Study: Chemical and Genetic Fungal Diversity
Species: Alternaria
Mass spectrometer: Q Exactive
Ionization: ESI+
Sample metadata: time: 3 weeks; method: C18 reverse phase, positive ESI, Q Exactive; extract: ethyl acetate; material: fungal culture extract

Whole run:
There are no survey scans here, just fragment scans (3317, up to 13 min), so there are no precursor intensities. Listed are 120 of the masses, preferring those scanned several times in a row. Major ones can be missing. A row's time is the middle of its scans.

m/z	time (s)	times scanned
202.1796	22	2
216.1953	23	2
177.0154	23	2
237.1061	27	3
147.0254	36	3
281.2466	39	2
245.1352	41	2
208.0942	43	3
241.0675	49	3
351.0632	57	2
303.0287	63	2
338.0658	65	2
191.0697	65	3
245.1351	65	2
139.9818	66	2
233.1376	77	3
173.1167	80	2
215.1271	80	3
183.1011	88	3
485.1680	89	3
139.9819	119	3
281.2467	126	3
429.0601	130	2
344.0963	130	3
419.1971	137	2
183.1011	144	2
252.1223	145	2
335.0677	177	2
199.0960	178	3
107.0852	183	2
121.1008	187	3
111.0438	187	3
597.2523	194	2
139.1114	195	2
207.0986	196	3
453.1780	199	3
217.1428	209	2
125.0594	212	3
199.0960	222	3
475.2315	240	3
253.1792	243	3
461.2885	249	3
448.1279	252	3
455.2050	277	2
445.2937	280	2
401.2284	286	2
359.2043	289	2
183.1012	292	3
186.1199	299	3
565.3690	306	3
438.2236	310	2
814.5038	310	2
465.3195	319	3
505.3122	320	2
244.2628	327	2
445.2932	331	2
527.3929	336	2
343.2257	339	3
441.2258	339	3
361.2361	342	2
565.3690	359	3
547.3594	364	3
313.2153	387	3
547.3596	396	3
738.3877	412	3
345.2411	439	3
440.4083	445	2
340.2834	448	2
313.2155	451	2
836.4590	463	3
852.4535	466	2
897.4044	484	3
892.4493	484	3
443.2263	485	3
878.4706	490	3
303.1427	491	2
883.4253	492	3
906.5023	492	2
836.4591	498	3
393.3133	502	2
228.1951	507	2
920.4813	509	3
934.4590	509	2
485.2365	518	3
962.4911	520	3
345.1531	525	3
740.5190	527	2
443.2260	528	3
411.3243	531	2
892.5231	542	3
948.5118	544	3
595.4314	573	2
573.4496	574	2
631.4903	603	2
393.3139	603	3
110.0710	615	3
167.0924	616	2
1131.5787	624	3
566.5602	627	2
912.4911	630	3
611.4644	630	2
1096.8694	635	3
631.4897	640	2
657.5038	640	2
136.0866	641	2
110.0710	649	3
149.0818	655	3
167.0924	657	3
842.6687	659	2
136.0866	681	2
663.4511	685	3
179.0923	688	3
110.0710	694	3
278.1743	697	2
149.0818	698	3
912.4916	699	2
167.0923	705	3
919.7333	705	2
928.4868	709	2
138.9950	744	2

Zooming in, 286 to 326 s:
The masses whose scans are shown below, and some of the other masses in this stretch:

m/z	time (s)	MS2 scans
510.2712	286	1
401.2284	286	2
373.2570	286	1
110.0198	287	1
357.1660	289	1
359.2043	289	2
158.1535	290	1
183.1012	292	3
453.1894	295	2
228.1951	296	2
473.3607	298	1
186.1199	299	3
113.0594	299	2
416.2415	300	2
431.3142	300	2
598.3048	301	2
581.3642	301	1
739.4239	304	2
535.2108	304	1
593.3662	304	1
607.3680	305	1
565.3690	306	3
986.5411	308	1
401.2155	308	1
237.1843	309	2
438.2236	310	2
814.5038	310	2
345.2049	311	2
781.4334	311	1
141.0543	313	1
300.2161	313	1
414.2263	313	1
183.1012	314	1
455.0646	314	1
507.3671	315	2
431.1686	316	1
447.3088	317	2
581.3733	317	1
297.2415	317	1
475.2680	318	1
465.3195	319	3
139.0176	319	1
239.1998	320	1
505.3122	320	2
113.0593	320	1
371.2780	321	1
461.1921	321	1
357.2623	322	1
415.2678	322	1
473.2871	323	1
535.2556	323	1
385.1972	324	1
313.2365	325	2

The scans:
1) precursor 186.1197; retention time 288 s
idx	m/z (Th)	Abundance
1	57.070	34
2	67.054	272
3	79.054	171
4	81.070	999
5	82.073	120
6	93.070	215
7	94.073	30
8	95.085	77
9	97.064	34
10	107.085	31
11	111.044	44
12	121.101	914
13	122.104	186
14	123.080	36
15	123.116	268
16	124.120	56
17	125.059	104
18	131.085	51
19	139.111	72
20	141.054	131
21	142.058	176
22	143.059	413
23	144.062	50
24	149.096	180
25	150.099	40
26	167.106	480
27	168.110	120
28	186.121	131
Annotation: Ion C10H17O3+, likely [M+H]+ of C10H16O3; structure open. What was isolated is the M+1 isotope of that ion.

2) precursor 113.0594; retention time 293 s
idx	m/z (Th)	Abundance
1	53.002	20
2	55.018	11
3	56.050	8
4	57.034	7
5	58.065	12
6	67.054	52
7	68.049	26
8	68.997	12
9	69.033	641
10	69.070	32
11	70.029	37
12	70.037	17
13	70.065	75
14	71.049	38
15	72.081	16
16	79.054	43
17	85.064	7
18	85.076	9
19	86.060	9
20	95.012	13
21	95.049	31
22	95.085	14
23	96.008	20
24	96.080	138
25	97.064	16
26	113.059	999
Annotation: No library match. Formula: undetermined. Fragments with one fitting formula: 79.054 C6H7+, 71.049 C4H7O+, 70.029 C3H4NO+, 69.070 C5H9+, 69.033 C4H5O+, 67.054 C5H7+.

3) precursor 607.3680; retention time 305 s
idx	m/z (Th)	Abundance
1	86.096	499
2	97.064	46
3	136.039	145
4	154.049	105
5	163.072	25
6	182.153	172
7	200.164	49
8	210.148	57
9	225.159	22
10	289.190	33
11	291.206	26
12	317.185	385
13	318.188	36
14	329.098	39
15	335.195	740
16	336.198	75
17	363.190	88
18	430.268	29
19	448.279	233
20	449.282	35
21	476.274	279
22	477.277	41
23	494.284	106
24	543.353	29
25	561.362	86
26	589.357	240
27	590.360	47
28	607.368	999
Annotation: Ion C31H51N4O8+, likely [M+H]+ of C31H50N4O8; structure open.
Peak formulas, by exact mass: m/z 86.096 C5H12N+; m/z 97.064 C6H9O+; m/z 136.039 C7H6NO2+; m/z 154.049 C7H8NO3+; m/z 182.153 C11H20NO+; m/z 200.164 C11H22NO2+; m/z 210.148 C12H20NO2+; m/z 289.190 C17H25N2O2+; m/z 317.185 C18H25N2O3+; m/z 329.098 C13H17N2O8+; m/z 335.195 C18H27N2O4+; m/z 363.190 C19H27N2O5+; m/z 448.279 C24H38N3O5+ (loss of C7H13NO3); m/z 476.274 C25H38N3O6+ (loss of C6H13NO2); m/z 494.284 C25H40N3O7+ (loss of C6H11NO); m/z 561.362 C30H49N4O6+ (loss of CH2O2); m/z 589.357 C31H49N4O7+ (loss of H2O); m/z 607.368 C31H51N4O8+ precursor

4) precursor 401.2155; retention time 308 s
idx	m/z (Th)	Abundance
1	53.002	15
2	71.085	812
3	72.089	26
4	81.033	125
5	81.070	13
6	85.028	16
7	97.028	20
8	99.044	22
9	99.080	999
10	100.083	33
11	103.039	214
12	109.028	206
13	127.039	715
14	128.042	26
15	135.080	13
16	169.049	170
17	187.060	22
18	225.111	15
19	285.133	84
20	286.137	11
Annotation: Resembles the [M+H-H2O]+ spectrum of Acyl-sugar G3:18:0(6,7,5) (CCC(C)CCC(=O)OC1C(CO)OC(OC(=O)CC(C)C)C(O)C1OC(=O)CCC(C)C, m/z 457.2796); the precursor differs by -C4H8. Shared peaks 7, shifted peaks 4. That gives C20H33O8+. The formula is firmer than the structure.
Peak formulas, by exact mass: m/z 97.028 C5H5O2+; m/z 99.044 C5H7O2+; m/z 99.080 C6H11O+; m/z 109.028 C6H5O2+; m/z 127.039 C6H7O3+; m/z 169.049 C8H9O4+; m/z 187.060 C8H11O5+; m/z 225.111 C12H17O4+ (loss of C8H16O4); m/z 285.133 C14H21O6+ (loss of C6H12O2)

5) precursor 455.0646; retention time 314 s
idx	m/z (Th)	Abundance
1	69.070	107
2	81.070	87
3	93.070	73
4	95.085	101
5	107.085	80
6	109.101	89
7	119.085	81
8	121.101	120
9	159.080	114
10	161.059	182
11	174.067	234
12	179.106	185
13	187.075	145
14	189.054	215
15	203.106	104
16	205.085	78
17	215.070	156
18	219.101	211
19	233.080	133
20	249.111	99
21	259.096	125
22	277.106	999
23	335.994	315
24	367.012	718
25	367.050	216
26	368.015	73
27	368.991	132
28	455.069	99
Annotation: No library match. Tentative formulas, best first: C19H21O9P2+ 0.15; C21H21Cl2O7+ 0.08. Fragments with one fitting formula: 119.085 C9H11+, 109.101 C8H13+, 107.085 C8H11+, 95.085 C7H11+, 93.070 C7H9+, 81.070 C6H9+, 69.070 C5H9+.

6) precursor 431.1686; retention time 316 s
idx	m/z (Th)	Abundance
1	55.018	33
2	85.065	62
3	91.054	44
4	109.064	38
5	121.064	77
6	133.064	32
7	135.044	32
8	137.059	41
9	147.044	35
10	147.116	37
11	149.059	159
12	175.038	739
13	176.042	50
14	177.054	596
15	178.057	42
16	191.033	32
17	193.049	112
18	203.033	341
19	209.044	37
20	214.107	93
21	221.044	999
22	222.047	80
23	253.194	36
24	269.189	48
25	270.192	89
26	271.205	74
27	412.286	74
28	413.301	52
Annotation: Ion C23H27O8+, likely [M+H]+ of C23H26O8; structure open.
Peak formulas, by exact mass: m/z 85.065 C5H9O+; m/z 91.054 C7H7+; m/z 121.064 C8H9O+; m/z 137.059 C8H9O2+; m/z 149.059 C9H9O2+; m/z 175.038 C10H7O3+; m/z 177.054 C10H9O3+; m/z 193.049 C10H9O4+; m/z 203.033 C11H7O4+; m/z 221.044 C11H9O5+; m/z 269.189 C19H25O+ (loss of C4H2O7)

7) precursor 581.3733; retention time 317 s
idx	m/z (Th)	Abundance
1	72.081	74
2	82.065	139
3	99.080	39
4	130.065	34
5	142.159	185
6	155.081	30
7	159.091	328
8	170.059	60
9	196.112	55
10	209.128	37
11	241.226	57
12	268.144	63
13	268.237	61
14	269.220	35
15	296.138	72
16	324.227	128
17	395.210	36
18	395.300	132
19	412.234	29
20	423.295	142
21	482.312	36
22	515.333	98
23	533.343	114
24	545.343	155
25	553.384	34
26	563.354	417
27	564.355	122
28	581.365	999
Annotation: Tentative composition C29H50N5O7+. What was isolated is the M+1 isotope of that ion.

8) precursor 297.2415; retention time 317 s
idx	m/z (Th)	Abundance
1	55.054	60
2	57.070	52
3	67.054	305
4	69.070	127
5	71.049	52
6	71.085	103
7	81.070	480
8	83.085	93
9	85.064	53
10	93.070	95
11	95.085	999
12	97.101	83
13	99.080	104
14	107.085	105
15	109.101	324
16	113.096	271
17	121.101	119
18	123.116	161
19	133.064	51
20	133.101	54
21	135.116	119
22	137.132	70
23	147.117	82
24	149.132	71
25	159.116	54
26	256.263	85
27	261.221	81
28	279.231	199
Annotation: A weak lead: FA 18:1;O2, C18H34O4, [M+H-H2O]+.
Peak formulas, by exact mass: m/z 55.054 C4H7+; m/z 57.070 C4H9+; m/z 67.054 C5H7+; m/z 69.070 C5H9+; m/z 71.049 C4H7O+; m/z 71.085 C5H11+; m/z 81.070 C6H9+; m/z 83.085 C6H11+; m/z 85.064 C5H9O+; m/z 93.070 C7H9+; m/z 95.085 C7H11+; m/z 97.101 C7H13+; m/z 99.080 C6H11O+ (loss of C12H22O2); m/z 107.085 C8H11+ (loss of C10H22O3); m/z 109.101 C8H13+ (loss of C10H20O3); m/z 113.096 C7H13O+ (loss of C11H20O2); m/z 123.116 C9H15+ (loss of C9H18O3); m/z 133.064 C9H9O+; m/z 133.101 C10H13+; m/z 135.116 C10H15+ (loss of C8H18O3); m/z 137.132 C10H17+ (loss of C8H16O3); m/z 147.117 C11H15+; m/z 149.132 C11H17+ (loss of C7H16O3); m/z 159.116 C12H15+; m/z 261.221 C18H29O+ (loss of 2 H2O); m/z 279.231 C18H31O2+ (loss of H2O)

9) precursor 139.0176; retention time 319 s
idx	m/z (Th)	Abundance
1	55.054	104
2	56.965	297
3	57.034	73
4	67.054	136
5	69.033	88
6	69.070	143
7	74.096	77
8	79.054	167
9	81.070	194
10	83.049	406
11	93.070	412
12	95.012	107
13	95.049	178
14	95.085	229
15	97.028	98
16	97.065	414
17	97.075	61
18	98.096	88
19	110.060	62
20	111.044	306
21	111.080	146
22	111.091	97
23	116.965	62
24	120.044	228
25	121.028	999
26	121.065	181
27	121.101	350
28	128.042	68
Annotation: Reads as calcium adduct ion (CaC4H7N2O+). A better scan would help confirm this.

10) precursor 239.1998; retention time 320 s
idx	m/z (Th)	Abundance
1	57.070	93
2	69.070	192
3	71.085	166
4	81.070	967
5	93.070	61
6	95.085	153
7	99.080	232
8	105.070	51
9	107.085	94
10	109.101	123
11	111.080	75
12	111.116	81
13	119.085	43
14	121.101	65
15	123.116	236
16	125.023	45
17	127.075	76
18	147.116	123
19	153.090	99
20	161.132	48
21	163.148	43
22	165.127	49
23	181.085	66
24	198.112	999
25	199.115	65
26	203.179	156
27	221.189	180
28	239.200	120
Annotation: Ion C15H27O2+, likely [M+H]+ of C15H26O2; structure open.
Peak formulas, by exact mass: m/z 57.070 C4H9+ (loss of C11H18O2); m/z 69.070 C5H9+ (loss of C10H18O2); m/z 71.085 C5H11+ (loss of C10H16O2); m/z 81.070 C6H9+ (loss of C9H18O2); m/z 93.070 C7H9+ (loss of C8H18O2); m/z 95.085 C7H11+ (loss of C8H16O2); m/z 99.080 C6H11O+ (loss of C9H16O); m/z 105.070 C8H9+; m/z 107.085 C8H11+ (loss of C7H16O2); m/z 109.101 C8H13+ (loss of C7H14O2); m/z 111.080 C7H11O+ (loss of C8H16O); m/z 111.116 C8H15+ (loss of C7H12O2); m/z 119.085 C9H11+; m/z 123.116 C9H15+ (loss of C6H12O2); m/z 127.075 C7H11O2+ (loss of C8H16); m/z 153.090 C9H13O2+ (loss of C6H14); m/z 161.132 C12H17+; m/z 163.148 C12H19+ (loss of C3H8O2); m/z 165.127 C11H17O+ (loss of C4H10O); m/z 203.179 C15H23+ (loss of 2 H2O); m/z 221.189 C15H25O+ (loss of H2O); m/z 239.200 C15H27O2+ precursor

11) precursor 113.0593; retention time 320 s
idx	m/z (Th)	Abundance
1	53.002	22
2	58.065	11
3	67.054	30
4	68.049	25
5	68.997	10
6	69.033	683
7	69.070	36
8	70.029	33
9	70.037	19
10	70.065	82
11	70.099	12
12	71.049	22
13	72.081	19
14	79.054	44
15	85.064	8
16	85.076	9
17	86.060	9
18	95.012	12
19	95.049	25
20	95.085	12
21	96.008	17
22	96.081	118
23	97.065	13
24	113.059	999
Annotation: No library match. Formula: undetermined. Fragments with one fitting formula: 79.054 C6H7+, 69.070 C5H9+, 69.033 C4H5O+.

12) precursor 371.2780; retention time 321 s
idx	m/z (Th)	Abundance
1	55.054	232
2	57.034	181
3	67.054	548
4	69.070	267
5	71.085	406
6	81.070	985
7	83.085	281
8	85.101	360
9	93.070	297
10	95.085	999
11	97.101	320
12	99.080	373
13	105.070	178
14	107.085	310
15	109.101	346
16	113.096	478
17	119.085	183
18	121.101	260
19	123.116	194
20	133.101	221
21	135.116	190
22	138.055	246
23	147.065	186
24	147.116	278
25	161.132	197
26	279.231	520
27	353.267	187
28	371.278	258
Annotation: Ion C21H39O5+, likely [M+H]+ of C21H38O5; structure open.
Peak formulas, by exact mass: m/z 55.054 C4H7+; m/z 57.034 C3H5O+; m/z 67.054 C5H7+; m/z 69.070 C5H9+; m/z 71.085 C5H11+; m/z 81.070 C6H9+; m/z 83.085 C6H11+; m/z 85.101 C6H13+; m/z 93.070 C7H9+; m/z 95.085 C7H11+; m/z 97.101 C7H13+; m/z 99.080 C6H11O+; m/z 105.070 C8H9+; m/z 107.085 C8H11+; m/z 109.101 C8H13+; m/z 113.096 C7H13O+; m/z 119.085 C9H11+; m/z 123.116 C9H15+; m/z 133.101 C10H13+; m/z 135.116 C10H15+; m/z 147.065 C6H11O4+; m/z 147.116 C11H15+; m/z 161.132 C12H17+; m/z 279.231 C18H31O2+ (loss of C3H8O3); m/z 353.267 C21H37O4+ (loss of H2O); m/z 371.278 C21H39O5+ precursor

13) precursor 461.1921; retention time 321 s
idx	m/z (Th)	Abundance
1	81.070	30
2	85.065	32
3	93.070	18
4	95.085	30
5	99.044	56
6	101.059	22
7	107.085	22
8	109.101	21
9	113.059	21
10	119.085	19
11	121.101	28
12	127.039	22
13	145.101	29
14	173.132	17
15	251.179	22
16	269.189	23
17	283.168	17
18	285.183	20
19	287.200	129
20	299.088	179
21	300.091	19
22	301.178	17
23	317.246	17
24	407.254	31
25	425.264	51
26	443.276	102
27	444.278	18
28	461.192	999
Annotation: Ion C26H30NaO6+, likely [M+Na]+ of C26H30O6; structure open. This ion alone may not settle the call.
Peak formulas, by exact mass: m/z 81.070 C6H9+; m/z 85.065 C5H9O+; m/z 93.070 C7H9+; m/z 95.085 C7H11+; m/z 99.044 C5H7O2+; m/z 101.059 C5H9O2+; m/z 107.085 C8H11+; m/z 109.101 C8H13+; m/z 113.059 C6H9O2+; m/z 119.085 C9H11+; m/z 127.039 C6H7O3+; m/z 145.101 C11H13+; m/z 173.132 C13H17+; m/z 251.179 C19H23+; m/z 269.189 C19H25O+ (loss of C7H5NaO5); m/z 283.168 C19H23O2+ (loss of C7H7NaO4); m/z 285.183 C19H25O2+ (loss of C7H5NaO4); m/z 287.200 C19H27O2+ (loss of C7H3NaO4); m/z 299.088 C15H16NaO5+ (loss of C11H14O); m/z 461.192 C26H30NaO6+ precursor

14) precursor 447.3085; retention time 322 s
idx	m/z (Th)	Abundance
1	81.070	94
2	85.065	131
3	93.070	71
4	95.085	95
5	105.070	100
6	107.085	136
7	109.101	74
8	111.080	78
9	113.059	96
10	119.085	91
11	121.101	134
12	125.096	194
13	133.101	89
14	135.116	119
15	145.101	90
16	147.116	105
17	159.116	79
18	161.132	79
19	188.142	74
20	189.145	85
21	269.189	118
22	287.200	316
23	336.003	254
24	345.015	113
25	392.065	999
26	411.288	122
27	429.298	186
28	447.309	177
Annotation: Tentative composition C27H43O5+.
Peak formulas, by exact mass: m/z 81.070 C6H9+; m/z 85.065 C5H9O+; m/z 93.070 C7H9+; m/z 95.085 C7H11+; m/z 105.070 C8H9+; m/z 107.085 C8H11+; m/z 109.101 C8H13+; m/z 111.080 C7H11O+; m/z 113.059 C6H9O2+; m/z 119.085 C9H11+; m/z 125.096 C8H13O+; m/z 133.101 C10H13+; m/z 135.116 C10H15+; m/z 145.101 C11H13+; m/z 147.116 C11H15+; m/z 159.116 C12H15+; m/z 161.132 C12H17+; m/z 269.189 C19H25O+ (loss of C8H18O4); m/z 287.200 C19H27O2+ (loss of C8H16O3); m/z 411.288 C27H39O3+ (loss of 2 H2O); m/z 429.298 C27H41O4+ (loss of H2O); m/z 447.309 C27H43O5+ precursor

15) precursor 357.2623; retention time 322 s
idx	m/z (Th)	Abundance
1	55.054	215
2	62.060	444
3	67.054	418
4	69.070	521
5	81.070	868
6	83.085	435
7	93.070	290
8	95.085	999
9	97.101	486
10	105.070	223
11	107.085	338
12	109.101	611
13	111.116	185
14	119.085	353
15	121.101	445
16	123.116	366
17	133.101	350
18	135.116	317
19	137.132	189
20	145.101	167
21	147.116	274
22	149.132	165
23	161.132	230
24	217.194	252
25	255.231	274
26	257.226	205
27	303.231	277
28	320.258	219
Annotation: Ion C20H37O5+, likely [M+H]+ of C20H36O5; structure open.
Peak formulas, by exact mass: m/z 55.054 C4H7+; m/z 67.054 C5H7+; m/z 69.070 C5H9+; m/z 81.070 C6H9+; m/z 83.085 C6H11+; m/z 93.070 C7H9+; m/z 95.085 C7H11+; m/z 97.101 C7H13+; m/z 105.070 C8H9+; m/z 107.085 C8H11+; m/z 109.101 C8H13+; m/z 111.116 C8H15+; m/z 119.085 C9H11+; m/z 123.116 C9H15+; m/z 133.101 C10H13+; m/z 135.116 C10H15+; m/z 137.132 C10H17+; m/z 145.101 C11H13+; m/z 147.116 C11H15+; m/z 149.132 C11H17+; m/z 161.132 C12H17+; m/z 255.231 C16H31O2+ (loss of C4H6O3); m/z 257.226 C19H29+; m/z 303.231 C20H31O2+ (loss of 3 H2O)

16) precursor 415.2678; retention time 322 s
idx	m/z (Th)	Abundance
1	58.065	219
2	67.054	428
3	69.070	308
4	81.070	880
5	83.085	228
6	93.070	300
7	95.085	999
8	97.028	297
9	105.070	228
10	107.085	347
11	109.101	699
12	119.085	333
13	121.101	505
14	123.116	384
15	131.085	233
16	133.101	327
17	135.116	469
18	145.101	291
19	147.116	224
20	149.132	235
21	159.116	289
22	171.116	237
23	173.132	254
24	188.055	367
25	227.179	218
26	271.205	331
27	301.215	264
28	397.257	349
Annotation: Ion C22H39O7+, likely [M+H]+ of C22H38O7; structure open.
Peak formulas, by exact mass: m/z 67.054 C5H7+; m/z 69.070 C5H9+; m/z 81.070 C6H9+; m/z 83.085 C6H11+; m/z 93.070 C7H9+; m/z 95.085 C7H11+; m/z 97.028 C5H5O2+; m/z 105.070 C8H9+; m/z 107.085 C8H11+; m/z 109.101 C8H13+; m/z 119.085 C9H11+; m/z 123.116 C9H15+; m/z 131.085 C10H11+; m/z 133.101 C10H13+; m/z 135.116 C10H15+; m/z 145.101 C11H13+; m/z 147.116 C11H15+; m/z 149.132 C11H17+; m/z 159.116 C12H15+; m/z 171.116 C13H15+; m/z 173.132 C13H17+; m/z 227.179 C17H23+; m/z 271.205 C19H27O+; m/z 301.215 C20H29O2+; m/z 397.257 C22H37O6+ (loss of H2O)

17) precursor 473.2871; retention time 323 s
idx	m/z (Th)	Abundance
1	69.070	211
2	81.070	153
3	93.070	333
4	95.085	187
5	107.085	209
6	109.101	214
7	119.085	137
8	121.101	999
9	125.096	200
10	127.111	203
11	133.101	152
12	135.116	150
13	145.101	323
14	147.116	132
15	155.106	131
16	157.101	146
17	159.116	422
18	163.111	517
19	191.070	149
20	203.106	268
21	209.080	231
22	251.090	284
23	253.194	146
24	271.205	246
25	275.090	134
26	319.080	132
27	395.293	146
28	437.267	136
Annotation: Tentative composition C28H41O6+. A better scan would help confirm this.
Peak formulas, by exact mass: m/z 69.070 C5H9+; m/z 81.070 C6H9+; m/z 93.070 C7H9+; m/z 95.085 C7H11+; m/z 107.085 C8H11+; m/z 109.101 C8H13+; m/z 119.085 C9H11+; m/z 125.096 C8H13O+; m/z 127.111 C8H15O+; m/z 133.101 C10H13+; m/z 135.116 C10H15+; m/z 145.101 C11H13+; m/z 147.116 C11H15+; m/z 155.106 C9H15O2+; m/z 157.101 C12H13+; m/z 159.116 C12H15+; m/z 163.111 C11H15O+; m/z 191.070 C11H11O3+; m/z 203.106 C13H15O2+; m/z 209.080 C11H13O4+; m/z 251.090 C13H15O5+; m/z 253.194 C19H25+; m/z 271.205 C19H27O+; m/z 275.090 C15H15O5+ (loss of C13H26O); m/z 395.293 C27H39O2+ (loss of CH2O4); m/z 437.267 C28H37O4+ (loss of 2 H2O)

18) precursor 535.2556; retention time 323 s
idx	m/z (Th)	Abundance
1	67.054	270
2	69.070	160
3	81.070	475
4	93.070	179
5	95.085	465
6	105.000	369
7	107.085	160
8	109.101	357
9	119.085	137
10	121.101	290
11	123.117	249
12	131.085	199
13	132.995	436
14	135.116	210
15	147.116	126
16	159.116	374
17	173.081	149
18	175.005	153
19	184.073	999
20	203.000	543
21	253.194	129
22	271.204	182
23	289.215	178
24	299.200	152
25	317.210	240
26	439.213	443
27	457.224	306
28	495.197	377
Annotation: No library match. Tentative formulas, best first: C27H40N2O7P+ 0.25. Fragments with one fitting formula: 173.081 C8H13O4+, 159.116 C12H15+, 147.116 C11H15+, 135.116 C10H15+, 131.085 C10H11+, 123.117 C9H15+, 119.085 C9H11+, 109.101 C8H13+, 107.085 C8H11+, 95.085 C7H11+, 93.070 C7H9+, 81.070 C6H9+, 69.070 C5H9+, 67.054 C5H7+.

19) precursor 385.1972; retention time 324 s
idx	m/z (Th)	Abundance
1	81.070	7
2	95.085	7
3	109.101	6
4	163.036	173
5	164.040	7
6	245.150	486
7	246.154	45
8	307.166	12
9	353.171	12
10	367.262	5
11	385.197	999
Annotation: Ion C21H30NaO5+, likely [M+Na]+ of C21H30O5; structure open.
Possible structures for C21H30O5 [M+Na]+ (probability): Talarolutin A, CC1CC(=O)C2=C(O1)OC1(C)CCC3C(C)(C)C(O)CC(=O)C3(C)C1C2 (0.06); CC1CC(=O)C2=C(O1)OC1(C)CCC3(O)C(C)(C)CCC(=O)C3(C)C1C2 (0.04); not listed (0.90)
Peak formulas, by exact mass: m/z 163.036 C7H8NaO3+; m/z 245.150 C14H22NaO2+ (loss of C7H8O3); m/z 385.197 C21H30NaO5+ precursor

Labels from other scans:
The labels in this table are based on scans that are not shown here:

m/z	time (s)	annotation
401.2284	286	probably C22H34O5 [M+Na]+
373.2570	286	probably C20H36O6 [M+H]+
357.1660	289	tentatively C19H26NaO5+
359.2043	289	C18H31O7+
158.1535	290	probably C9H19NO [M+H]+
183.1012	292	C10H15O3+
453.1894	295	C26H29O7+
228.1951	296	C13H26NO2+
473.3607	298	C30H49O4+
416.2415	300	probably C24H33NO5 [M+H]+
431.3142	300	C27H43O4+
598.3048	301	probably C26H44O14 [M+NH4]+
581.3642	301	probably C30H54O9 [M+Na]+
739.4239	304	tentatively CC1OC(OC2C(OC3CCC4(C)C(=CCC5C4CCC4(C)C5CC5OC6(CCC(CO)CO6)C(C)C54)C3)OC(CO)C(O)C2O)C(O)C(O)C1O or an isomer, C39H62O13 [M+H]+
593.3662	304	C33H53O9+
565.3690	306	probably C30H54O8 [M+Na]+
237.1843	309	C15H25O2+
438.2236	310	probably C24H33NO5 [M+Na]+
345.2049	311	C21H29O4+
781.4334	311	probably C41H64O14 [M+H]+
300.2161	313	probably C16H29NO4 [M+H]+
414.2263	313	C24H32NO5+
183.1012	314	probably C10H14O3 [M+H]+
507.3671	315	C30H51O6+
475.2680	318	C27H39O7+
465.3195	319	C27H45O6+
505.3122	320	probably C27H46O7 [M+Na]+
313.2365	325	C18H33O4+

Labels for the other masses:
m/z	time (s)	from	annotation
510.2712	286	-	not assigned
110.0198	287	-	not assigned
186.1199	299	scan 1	perhaps an isotope peak of C10H17O3+
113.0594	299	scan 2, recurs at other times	not assigned (perhaps background, or a peak's tail)
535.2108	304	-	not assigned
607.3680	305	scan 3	probably C31H50N4O8 [M+H]+
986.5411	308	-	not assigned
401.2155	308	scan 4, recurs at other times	C20H33O8+ (perhaps background, or a peak's tail)
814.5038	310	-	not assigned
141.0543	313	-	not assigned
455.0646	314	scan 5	not assigned
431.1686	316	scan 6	probably C23H26O8 [M+H]+
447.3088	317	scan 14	tentatively C27H43O5+
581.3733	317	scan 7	perhaps an isotope peak of C29H50N5O7+
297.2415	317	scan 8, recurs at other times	tentatively FA 18:1;O2, C18H34O4 [M+H-H2O]+ (perhaps background, or a peak's tail)
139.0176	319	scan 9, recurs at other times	probably a calcium adduct ion (perhaps background, or a peak's tail)
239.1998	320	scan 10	probably C15H26O2 [M+H]+
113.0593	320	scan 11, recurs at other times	not assigned (perhaps background, or a peak's tail)
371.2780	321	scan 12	probably C21H38O5 [M+H]+
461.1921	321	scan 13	probably C26H30O6 [M+Na]+
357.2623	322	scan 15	probably C20H36O5 [M+H]+
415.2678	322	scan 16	probably C22H38O7 [M+H]+
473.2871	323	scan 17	tentatively C28H41O6+
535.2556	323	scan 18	not assigned
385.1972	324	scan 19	probably C21H30O5 [M+Na]+